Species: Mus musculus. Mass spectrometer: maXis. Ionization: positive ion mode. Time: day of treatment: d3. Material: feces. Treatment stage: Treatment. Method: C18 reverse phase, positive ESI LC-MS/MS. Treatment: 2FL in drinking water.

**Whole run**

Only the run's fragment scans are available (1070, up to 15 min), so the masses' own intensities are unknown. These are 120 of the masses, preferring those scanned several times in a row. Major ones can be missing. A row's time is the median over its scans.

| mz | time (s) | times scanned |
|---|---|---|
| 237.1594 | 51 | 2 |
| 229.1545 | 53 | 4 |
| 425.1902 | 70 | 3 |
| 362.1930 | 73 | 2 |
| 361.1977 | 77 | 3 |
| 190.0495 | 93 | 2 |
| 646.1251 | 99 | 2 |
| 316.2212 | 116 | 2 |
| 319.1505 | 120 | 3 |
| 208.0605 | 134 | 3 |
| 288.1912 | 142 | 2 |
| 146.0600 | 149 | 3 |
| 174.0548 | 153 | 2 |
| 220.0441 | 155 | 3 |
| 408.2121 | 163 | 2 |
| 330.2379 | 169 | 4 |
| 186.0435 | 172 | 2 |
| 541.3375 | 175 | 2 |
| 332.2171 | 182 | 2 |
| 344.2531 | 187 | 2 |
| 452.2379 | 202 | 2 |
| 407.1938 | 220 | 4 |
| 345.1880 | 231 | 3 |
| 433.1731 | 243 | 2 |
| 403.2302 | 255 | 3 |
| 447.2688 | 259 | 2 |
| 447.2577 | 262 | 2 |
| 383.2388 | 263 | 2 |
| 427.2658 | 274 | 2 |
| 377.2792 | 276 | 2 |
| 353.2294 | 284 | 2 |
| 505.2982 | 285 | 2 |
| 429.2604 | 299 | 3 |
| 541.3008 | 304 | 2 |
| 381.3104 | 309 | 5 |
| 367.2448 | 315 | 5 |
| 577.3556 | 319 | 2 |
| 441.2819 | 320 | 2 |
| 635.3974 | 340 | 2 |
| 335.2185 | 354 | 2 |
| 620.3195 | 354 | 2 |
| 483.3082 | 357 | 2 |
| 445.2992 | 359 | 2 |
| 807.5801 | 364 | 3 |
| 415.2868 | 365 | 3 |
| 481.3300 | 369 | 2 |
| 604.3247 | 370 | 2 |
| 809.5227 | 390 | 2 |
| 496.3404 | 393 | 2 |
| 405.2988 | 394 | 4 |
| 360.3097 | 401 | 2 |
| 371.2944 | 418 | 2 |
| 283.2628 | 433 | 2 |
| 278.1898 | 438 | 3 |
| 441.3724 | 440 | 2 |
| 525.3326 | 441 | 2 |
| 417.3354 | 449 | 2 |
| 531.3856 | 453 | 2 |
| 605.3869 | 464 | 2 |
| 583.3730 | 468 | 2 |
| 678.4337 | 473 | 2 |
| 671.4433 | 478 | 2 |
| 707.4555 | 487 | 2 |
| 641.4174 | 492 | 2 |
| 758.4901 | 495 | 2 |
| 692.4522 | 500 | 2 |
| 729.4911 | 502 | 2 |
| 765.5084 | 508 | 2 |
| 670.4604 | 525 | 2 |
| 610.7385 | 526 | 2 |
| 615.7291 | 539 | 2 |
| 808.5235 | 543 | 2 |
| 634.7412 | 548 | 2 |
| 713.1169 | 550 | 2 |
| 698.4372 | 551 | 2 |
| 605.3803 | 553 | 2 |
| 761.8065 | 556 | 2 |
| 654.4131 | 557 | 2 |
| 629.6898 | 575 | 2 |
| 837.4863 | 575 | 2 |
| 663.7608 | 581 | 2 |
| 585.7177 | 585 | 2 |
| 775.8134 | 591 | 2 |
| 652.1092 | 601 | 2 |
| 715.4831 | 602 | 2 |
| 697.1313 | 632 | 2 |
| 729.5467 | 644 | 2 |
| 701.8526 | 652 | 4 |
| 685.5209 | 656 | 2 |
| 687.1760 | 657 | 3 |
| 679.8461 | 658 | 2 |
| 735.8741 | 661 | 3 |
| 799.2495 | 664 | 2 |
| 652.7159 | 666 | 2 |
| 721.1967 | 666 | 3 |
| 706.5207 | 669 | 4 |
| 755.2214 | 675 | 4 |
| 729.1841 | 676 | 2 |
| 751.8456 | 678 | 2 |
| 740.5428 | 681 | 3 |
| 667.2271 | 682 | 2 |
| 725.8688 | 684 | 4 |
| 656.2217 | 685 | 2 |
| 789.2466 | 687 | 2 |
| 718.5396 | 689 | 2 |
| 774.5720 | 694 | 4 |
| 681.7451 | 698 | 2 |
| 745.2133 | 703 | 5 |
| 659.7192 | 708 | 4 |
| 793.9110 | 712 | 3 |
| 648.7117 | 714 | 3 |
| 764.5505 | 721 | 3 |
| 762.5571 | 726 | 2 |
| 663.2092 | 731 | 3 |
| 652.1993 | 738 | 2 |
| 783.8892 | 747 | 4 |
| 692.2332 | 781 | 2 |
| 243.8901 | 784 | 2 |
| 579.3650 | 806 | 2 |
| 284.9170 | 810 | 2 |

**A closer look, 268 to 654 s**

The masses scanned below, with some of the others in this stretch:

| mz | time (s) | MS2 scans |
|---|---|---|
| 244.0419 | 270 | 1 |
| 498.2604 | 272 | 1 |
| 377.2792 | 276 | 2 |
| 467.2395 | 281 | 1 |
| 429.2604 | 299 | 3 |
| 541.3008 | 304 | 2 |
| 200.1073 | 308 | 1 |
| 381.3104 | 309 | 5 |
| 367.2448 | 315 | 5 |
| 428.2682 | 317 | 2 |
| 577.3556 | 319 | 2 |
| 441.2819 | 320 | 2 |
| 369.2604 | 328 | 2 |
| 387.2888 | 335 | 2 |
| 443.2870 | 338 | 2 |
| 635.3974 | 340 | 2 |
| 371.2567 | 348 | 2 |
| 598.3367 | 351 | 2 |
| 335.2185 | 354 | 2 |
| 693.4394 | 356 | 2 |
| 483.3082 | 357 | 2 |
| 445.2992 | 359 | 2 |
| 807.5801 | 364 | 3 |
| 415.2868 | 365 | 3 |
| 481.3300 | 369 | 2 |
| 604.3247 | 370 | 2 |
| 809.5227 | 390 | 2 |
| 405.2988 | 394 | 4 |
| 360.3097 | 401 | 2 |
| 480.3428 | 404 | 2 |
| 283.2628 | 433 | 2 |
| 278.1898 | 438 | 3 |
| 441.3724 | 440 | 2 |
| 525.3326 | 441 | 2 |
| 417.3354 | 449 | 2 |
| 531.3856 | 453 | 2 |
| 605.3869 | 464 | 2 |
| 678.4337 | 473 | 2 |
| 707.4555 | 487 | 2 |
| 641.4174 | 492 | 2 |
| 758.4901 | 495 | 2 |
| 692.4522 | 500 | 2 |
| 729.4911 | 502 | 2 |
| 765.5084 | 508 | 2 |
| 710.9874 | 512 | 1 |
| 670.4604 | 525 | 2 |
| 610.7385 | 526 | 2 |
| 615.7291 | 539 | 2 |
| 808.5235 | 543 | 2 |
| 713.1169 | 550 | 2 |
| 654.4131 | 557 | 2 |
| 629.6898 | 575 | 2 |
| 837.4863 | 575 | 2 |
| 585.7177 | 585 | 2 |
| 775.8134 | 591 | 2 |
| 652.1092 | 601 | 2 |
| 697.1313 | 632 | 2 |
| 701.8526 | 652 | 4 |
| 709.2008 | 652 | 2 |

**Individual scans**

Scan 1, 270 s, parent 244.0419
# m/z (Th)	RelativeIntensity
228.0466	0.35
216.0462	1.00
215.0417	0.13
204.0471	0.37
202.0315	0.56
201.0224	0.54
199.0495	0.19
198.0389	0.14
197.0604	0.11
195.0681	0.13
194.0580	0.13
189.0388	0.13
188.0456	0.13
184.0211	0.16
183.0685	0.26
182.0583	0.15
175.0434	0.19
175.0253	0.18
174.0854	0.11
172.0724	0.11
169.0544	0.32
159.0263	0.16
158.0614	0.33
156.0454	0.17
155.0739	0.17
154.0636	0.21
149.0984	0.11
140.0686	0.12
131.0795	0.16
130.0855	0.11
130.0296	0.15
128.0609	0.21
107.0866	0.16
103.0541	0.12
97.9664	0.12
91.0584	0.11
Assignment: Best ion formula, uncertain: C13H10NO2S+.

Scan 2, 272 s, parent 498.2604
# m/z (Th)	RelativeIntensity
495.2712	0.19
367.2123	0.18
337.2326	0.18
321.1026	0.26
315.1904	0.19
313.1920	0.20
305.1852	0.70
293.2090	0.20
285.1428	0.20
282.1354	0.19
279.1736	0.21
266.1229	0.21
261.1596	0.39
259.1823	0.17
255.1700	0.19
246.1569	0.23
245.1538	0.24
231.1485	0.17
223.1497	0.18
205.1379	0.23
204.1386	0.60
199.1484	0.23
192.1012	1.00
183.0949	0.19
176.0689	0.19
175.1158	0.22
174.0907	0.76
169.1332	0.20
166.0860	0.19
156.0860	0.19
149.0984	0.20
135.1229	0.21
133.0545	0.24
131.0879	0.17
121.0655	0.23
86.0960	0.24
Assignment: By mass alone: 121.0655 C8H9O+, 86.0960 C5H12N+.

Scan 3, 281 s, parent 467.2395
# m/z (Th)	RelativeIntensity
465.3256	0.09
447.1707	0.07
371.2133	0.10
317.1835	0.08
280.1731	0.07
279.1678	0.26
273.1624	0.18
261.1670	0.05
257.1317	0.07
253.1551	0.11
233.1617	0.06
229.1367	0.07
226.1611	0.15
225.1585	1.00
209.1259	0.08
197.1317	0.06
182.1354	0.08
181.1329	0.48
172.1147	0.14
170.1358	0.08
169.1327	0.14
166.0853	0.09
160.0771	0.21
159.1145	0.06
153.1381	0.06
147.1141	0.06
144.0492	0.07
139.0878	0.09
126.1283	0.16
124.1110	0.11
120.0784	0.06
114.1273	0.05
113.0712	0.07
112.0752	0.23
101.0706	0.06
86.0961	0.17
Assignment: By mass alone: 153.1381 C9H17N2+, 126.1283 C8H16N+, 114.1273 C7H16N+, 113.0712 C5H9N2O+, 101.0706 C4H9N2O+, 86.0961 C5H12N+.

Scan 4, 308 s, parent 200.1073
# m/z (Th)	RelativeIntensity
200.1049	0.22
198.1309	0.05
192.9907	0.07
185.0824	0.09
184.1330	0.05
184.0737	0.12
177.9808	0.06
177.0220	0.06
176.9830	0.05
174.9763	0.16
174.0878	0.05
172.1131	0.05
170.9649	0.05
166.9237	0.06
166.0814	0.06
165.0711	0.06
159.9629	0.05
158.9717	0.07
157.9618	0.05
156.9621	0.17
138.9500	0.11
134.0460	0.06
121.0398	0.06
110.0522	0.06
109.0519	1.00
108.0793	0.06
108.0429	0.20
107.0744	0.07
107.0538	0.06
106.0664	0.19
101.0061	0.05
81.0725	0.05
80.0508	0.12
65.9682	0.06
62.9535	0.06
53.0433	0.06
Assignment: The ion is C13H14NO+. A better scan would help confirm this.

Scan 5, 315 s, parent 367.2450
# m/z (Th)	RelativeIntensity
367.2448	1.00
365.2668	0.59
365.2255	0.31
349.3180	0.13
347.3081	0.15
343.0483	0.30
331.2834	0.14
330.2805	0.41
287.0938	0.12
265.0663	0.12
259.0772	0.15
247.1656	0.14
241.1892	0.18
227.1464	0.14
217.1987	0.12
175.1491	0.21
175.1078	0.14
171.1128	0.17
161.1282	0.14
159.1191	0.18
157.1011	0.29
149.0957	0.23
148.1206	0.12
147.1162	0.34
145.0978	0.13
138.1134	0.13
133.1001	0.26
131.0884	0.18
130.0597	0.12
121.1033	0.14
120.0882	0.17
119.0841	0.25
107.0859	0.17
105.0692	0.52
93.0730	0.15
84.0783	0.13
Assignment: By mass alone: 157.1011 C12H13+, 147.1162 C11H15+, 107.0859 C8H11+, 105.0692 C8H9+.

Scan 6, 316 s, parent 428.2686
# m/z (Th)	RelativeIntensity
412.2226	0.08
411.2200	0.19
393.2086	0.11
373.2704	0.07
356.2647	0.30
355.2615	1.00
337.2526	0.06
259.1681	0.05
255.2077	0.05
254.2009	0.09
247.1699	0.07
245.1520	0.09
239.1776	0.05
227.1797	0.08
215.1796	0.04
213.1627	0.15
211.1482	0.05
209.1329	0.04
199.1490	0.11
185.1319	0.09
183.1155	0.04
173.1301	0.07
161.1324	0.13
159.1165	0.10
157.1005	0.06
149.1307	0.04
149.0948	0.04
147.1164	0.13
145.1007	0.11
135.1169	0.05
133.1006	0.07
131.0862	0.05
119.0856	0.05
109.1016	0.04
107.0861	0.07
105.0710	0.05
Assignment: By mass alone: 161.1324 C12H17+, 159.1165 C12H15+, 157.1005 C12H13+, 147.1164 C11H15+, 145.1007 C11H13+, 135.1169 C10H15+, 133.1006 C10H13+, 131.0862 C10H11+, 119.0856 C9H11+, 107.0861 C8H11+.

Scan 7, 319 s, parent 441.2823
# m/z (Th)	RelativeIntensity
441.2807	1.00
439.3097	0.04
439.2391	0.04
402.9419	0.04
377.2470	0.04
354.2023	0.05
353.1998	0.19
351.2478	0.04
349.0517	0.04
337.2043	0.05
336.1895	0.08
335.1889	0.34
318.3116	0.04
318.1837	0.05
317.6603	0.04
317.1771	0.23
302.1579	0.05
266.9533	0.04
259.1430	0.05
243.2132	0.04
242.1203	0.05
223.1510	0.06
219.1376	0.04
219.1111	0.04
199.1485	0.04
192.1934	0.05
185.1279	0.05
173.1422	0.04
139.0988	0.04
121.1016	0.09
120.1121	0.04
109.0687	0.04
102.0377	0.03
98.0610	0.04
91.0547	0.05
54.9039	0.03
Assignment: By mass alone: 121.1016 C9H13+, 120.1121 C4H14N3O+, 98.0610 C5H8NO+, 91.0547 C7H7+.

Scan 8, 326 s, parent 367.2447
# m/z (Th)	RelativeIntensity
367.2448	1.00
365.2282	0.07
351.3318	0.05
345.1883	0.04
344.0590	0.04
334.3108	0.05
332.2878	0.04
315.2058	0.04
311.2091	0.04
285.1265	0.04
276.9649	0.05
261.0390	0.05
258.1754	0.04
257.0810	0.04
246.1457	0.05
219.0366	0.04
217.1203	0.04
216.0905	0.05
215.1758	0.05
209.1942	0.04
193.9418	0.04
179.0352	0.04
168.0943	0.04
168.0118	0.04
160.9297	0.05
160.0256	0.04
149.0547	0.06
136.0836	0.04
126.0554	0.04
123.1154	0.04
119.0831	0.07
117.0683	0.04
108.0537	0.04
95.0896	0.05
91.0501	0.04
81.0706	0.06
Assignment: [M+Na]+ of C19H36O5; a weak lead is bempedoic acid, CC(C)(CCCCCC(O)CCCCCC(C)(C)C(=O)O)C(=O)O or something close to it.

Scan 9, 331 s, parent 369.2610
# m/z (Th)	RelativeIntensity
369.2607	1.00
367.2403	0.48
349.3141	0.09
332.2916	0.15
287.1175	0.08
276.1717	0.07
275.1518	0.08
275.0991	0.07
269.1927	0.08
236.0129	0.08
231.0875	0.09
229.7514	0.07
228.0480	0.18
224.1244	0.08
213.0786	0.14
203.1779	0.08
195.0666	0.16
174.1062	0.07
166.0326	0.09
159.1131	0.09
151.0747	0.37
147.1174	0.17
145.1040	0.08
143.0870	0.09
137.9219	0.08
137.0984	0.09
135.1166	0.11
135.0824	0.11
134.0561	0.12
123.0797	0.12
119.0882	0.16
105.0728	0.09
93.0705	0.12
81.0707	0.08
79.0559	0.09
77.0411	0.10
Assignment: Best ion formula, uncertain: C21H37O5+. A better scan would help confirm this.

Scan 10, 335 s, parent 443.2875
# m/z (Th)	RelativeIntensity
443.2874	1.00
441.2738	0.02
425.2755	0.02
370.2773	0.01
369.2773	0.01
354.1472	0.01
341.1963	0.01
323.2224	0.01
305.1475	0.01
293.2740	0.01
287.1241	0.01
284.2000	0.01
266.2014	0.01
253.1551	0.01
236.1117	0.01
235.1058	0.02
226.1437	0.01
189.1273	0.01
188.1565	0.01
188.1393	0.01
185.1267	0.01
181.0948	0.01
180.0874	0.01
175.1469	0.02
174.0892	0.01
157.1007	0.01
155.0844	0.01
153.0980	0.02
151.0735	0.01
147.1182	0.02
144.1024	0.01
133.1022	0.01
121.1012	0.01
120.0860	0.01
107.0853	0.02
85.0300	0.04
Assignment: Best ion formula, uncertain: C24H40N2NaO4+. A better scan would help confirm this.
Peak assignments: m/z 443.2874 C24H40N2NaO4+ (precursor) | m/z 425.2755 C24H38N2NaO3+ | m/z 369.2773 C23H38NaO2+ | m/z 323.2224 C19H31O4+ | m/z 287.1241 C15H20NaO4+ | m/z 226.1437 C12H20NO3+ | m/z 189.1273 C13H17O+ | m/z 188.1565 C14H20+• | m/z 188.1393 C11H19NNa+ | m/z 185.1267 C7H18N2NaO2+ | m/z 181.0948 C7H14N2NaO2+ | m/z 175.1469 C13H19+ | m/z 174.0892 C9H13NNaO+ | m/z 157.1007 C12H13+ | m/z 155.0844 C12H11+ | m/z 151.0735 C7H12NaO2+ | m/z 144.1024 C7H14NO2+ | m/z 121.1012 C9H13+ | m/z 107.0853 C8H11+

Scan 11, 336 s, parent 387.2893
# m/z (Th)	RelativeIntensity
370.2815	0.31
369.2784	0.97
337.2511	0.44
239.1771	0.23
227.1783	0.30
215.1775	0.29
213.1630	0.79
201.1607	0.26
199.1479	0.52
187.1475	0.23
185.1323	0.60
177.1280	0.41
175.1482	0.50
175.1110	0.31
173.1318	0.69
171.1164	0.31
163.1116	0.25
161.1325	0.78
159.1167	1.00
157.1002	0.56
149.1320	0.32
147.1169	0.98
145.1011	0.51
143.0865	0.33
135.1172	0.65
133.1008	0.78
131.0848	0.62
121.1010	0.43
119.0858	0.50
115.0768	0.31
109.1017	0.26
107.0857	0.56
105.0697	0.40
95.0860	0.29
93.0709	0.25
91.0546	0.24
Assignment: [M+H-2H2O]+ of C25H42O5; probably COC(=O)CCC(C)C1CCC2C3C(O)C(O)C4CC(O)CCC4(C)C3CCC12C or a near isomer.
Peak assignments: m/z 369.2784 C25H37O2+ | m/z 337.2511 C24H33O+ | m/z 227.1783 C17H23+ | m/z 213.1630 C16H21+ | m/z 199.1479 C15H19+ | m/z 187.1475 C14H19+ | m/z 185.1323 C14H17+ | m/z 177.1280 C12H17O+ | m/z 175.1482 C13H19+ | m/z 175.1110 C12H15O+ | m/z 173.1318 C13H17+ | m/z 171.1164 C13H15+ | m/z 163.1116 C11H15O+ | m/z 161.1325 C12H17+ | m/z 159.1167 C12H15+ | m/z 157.1002 C12H13+ | m/z 149.1320 C11H17+ | m/z 147.1169 C11H15+ | m/z 145.1011 C11H13+ | m/z 135.1172 C10H15+ | m/z 133.1008 C10H13+ | m/z 131.0848 C10H11+ | m/z 121.1010 C9H13+ | m/z 119.0858 C9H11+ | m/z 109.1017 C8H13+ | m/z 107.0857 C8H11+ | m/z 105.0697 C8H9+ | m/z 95.0860 C7H11+ | m/z 93.0709 C7H9+ | m/z 91.0546 C7H7+

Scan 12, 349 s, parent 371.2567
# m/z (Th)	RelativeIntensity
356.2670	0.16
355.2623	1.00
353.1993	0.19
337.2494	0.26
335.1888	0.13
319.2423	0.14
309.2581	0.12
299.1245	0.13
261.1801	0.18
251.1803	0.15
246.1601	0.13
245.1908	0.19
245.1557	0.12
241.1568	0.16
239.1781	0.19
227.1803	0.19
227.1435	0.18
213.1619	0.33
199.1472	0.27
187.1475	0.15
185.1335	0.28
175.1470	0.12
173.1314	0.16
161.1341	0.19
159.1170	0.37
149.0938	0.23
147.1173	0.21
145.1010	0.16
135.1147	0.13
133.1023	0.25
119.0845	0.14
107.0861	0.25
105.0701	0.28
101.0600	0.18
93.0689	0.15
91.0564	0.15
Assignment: The ion is C24H35O3+.

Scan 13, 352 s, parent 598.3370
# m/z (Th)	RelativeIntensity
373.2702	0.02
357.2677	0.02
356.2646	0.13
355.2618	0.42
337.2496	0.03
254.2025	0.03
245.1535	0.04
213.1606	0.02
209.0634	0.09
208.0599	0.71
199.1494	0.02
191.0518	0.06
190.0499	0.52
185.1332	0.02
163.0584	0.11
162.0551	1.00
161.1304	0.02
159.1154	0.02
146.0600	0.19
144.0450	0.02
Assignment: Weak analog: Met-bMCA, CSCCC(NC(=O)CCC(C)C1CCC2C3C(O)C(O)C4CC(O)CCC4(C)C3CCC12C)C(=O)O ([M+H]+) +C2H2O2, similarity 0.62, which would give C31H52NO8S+.

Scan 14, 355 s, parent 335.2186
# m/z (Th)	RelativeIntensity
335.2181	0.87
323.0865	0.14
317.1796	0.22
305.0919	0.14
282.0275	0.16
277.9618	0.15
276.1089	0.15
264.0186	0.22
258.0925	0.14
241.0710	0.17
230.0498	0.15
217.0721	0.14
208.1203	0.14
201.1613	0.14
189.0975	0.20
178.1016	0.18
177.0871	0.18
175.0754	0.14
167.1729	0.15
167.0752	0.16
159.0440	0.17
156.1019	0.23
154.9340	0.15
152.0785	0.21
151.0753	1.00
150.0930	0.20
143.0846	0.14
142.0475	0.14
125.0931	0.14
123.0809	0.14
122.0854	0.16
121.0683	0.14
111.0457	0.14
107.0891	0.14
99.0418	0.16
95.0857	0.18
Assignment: Best ion formula, uncertain: C18H32NaO4+. This spectrum alone may not be enough to confirm it. Some main peaks are unassigned, so the spectrum may be mixed.

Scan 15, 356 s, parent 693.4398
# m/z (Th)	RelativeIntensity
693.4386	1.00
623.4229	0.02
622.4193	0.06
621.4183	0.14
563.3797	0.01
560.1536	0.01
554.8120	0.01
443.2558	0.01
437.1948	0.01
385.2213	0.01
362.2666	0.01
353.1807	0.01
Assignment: Best ion formula, uncertain: C33H66NaO13+.
Peak assignments: m/z 693.4386 C33H66NaO13+ (precursor) | m/z 385.2213 C18H34NaO7+
Structure candidates for C33H66O13 [M+Na]+, most likely first: CC(O)COC(C)COC(C)COC(C)COC(C)COC(C)COC(C)COC(C)COC(C)COC(C)COCCC(=O)O 0.49 | something else 0.51

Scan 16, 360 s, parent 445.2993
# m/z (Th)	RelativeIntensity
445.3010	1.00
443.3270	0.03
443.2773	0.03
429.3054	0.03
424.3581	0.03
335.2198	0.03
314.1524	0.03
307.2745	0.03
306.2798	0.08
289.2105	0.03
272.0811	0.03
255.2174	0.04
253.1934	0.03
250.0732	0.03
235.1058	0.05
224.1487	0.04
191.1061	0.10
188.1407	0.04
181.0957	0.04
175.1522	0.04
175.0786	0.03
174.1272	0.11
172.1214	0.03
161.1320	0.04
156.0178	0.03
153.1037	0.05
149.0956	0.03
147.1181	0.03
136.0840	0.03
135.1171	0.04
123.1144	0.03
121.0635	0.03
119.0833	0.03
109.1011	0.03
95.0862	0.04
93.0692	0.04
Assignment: By mass alone: 174.1272 C12H16N+, 161.1320 C12H17+, 135.1171 C10H15+, 109.1011 C8H13+, 95.0862 C7H11+, 93.0692 C7H9+.

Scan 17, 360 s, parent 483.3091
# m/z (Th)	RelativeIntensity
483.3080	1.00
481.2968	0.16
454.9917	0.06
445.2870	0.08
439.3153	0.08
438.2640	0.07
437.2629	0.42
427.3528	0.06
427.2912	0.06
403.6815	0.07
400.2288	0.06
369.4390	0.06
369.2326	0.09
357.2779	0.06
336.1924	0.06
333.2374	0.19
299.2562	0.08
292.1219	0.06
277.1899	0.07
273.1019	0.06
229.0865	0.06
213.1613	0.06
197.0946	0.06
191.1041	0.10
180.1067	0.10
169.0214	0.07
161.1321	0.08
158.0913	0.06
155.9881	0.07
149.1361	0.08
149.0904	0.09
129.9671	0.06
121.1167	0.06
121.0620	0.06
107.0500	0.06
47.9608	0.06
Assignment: By mass alone: 161.1321 C12H17+, 107.0500 C7H7O+.

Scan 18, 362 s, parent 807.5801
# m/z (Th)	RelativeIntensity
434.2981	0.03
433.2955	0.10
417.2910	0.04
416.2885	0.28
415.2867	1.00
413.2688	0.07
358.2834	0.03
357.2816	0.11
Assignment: Best ion formula, uncertain: C48H80NaO8+. A better scan would help confirm this.

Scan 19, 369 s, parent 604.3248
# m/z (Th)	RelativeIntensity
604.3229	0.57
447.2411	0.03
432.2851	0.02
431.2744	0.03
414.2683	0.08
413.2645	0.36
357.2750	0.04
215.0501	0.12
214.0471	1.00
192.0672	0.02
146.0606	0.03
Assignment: Best ion formula, uncertain: C34H47NNaO7+.
Peak assignments: m/z 604.3229 C34H47NNaO7+ (precursor) | m/z 413.2645 C24H38NaO4+ | m/z 357.2750 C22H38NaO2+ | m/z 214.0471 C10H9NNaO3+
Structure candidates for C34H47NO7 [M+Na]+, most likely first: CC(CCC(=O)O)C1CCC2C3C(O)CC4CC(OC(=O)CC5C(=O)Nc6ccccc65)CCC4(C)C3CC(O)C12C (in silico) 0.23 | something else 0.77

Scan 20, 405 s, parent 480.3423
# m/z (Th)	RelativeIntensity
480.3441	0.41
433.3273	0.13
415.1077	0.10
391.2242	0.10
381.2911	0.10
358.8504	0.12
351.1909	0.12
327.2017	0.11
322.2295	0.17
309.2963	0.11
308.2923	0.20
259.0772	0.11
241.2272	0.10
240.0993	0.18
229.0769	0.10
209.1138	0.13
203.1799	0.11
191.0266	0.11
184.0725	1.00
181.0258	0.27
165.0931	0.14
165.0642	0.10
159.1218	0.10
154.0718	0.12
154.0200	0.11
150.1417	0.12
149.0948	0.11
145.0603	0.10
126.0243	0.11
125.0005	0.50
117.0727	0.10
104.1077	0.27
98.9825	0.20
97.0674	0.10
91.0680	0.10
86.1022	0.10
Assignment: Ion C24H51NO6P+, likely [M+H]+ of C24H50NO6P; structure open. A better scan would help confirm this.
Peak assignments: m/z 480.3441 C24H51NO6P+ (precursor) | m/z 351.1909 C16H32O6P+ | m/z 308.2923 C20H38NO+ | m/z 240.0993 C8H19NO5P+ | m/z 203.1799 C15H23+ | m/z 184.0725 C5H15NO4P+ | m/z 181.0258 C5H10O5P+ | m/z 149.0948 C10H13O+ | m/z 125.0005 C2H6O4P+ | m/z 104.1077 C5H14NO+

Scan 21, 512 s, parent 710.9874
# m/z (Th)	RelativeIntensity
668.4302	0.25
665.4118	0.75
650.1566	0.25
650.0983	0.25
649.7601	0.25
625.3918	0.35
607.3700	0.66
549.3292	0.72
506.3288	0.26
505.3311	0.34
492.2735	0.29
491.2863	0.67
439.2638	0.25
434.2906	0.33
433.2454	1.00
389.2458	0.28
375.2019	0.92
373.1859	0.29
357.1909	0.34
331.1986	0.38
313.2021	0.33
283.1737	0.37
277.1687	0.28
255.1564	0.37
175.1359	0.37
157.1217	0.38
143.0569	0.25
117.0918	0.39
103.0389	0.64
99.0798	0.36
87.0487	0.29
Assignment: By mass alone: 117.0918 C6H13O2+, 103.0389 C4H7O3+.

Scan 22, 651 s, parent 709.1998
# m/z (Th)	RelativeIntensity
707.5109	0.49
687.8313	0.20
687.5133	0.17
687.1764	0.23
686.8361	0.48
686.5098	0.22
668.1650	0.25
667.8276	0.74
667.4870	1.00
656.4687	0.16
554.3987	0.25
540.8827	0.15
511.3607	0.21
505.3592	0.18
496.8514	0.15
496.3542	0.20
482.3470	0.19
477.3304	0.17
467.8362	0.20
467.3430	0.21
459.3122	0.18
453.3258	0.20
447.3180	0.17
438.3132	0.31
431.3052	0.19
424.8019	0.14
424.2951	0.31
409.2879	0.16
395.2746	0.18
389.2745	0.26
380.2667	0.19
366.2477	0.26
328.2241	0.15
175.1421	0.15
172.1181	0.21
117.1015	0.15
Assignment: By mass alone: 172.1181 C6H14N5O+, 117.1015 C5H13N2O+.

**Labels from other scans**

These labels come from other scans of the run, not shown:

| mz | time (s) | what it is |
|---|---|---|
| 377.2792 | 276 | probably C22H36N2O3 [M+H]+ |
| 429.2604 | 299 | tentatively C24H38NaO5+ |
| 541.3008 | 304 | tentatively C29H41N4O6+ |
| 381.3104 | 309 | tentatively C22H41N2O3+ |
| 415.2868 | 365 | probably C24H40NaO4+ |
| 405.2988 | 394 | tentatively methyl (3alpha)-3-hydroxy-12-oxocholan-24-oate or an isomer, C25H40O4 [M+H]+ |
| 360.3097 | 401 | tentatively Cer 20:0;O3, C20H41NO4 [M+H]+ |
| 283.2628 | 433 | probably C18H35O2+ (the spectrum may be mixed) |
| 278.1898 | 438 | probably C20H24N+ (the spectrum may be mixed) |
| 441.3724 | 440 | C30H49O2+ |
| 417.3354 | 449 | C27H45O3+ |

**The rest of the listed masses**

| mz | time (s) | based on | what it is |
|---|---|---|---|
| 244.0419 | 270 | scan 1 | tentatively C13H10NO2S+ |
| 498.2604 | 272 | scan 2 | unlabelled |
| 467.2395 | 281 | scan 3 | unlabelled |
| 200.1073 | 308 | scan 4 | probably C13H14NO+ |
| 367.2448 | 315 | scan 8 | tentatively bempedoic acid or an isomer, C19H36O5 [M+Na]+ |
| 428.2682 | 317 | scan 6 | unlabelled |
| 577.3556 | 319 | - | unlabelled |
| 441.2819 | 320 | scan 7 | unlabelled |
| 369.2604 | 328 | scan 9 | tentatively C21H37O5+ |
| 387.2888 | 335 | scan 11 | likely COC(=O)CCC(C)C1CCC2C3C(O)C(O)C4CC(O)CCC4(C)C3CCC12C or an isomer, C25H42O5 [M+H-2H2O]+ |
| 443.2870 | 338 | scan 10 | tentatively C24H40N2NaO4+ |
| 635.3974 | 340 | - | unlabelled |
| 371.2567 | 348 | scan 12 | probably C24H35O3+ |
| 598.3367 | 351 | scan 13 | unlabelled |
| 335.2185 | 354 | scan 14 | tentatively C18H32NaO4+ (the spectrum may be mixed) |
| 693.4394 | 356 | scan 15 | tentatively C33H66NaO13+ |
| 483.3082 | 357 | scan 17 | unlabelled |
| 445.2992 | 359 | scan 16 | unlabelled |
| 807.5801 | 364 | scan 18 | tentatively C48H80NaO8+ |
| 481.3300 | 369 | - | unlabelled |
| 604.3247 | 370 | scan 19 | tentatively C34H47NNaO7+ |
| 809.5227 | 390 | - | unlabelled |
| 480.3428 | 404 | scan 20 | probably C24H50NO6P [M+H]+ |
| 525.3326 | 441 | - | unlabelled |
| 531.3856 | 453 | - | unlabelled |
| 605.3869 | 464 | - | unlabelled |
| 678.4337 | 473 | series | likely an ethoxylated polymer, one of a series with steps of C2H4O |
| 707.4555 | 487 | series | likely an ethoxylated polymer, one of a series with steps of C2H4O |
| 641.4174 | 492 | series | likely an ethoxylated polymer, one of a series with steps of C2H4O |
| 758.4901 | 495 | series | likely an ethoxylated polymer, one of a series with steps of C2H4O |
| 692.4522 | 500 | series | likely an ethoxylated polymer, one of a series with steps of C2H4O |
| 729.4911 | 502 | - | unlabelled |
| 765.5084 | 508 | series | likely an ethoxylated polymer, one of a series with steps of C2H4O |
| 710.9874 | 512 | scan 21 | unlabelled |
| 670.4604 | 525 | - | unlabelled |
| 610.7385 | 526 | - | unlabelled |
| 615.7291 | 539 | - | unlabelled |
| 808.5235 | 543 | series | likely an ethoxylated polymer, one of a series with steps of C2H4O |
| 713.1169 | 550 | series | likely an ethoxylated polymer, one of a series with steps of C2H4O |
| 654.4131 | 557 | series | likely an ethoxylated polymer, one of a series with steps of C2H4O |
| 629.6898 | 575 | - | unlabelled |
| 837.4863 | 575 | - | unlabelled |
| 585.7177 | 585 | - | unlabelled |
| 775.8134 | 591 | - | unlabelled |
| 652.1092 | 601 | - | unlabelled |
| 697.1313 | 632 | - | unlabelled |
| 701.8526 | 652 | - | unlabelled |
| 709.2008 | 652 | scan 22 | unlabelled |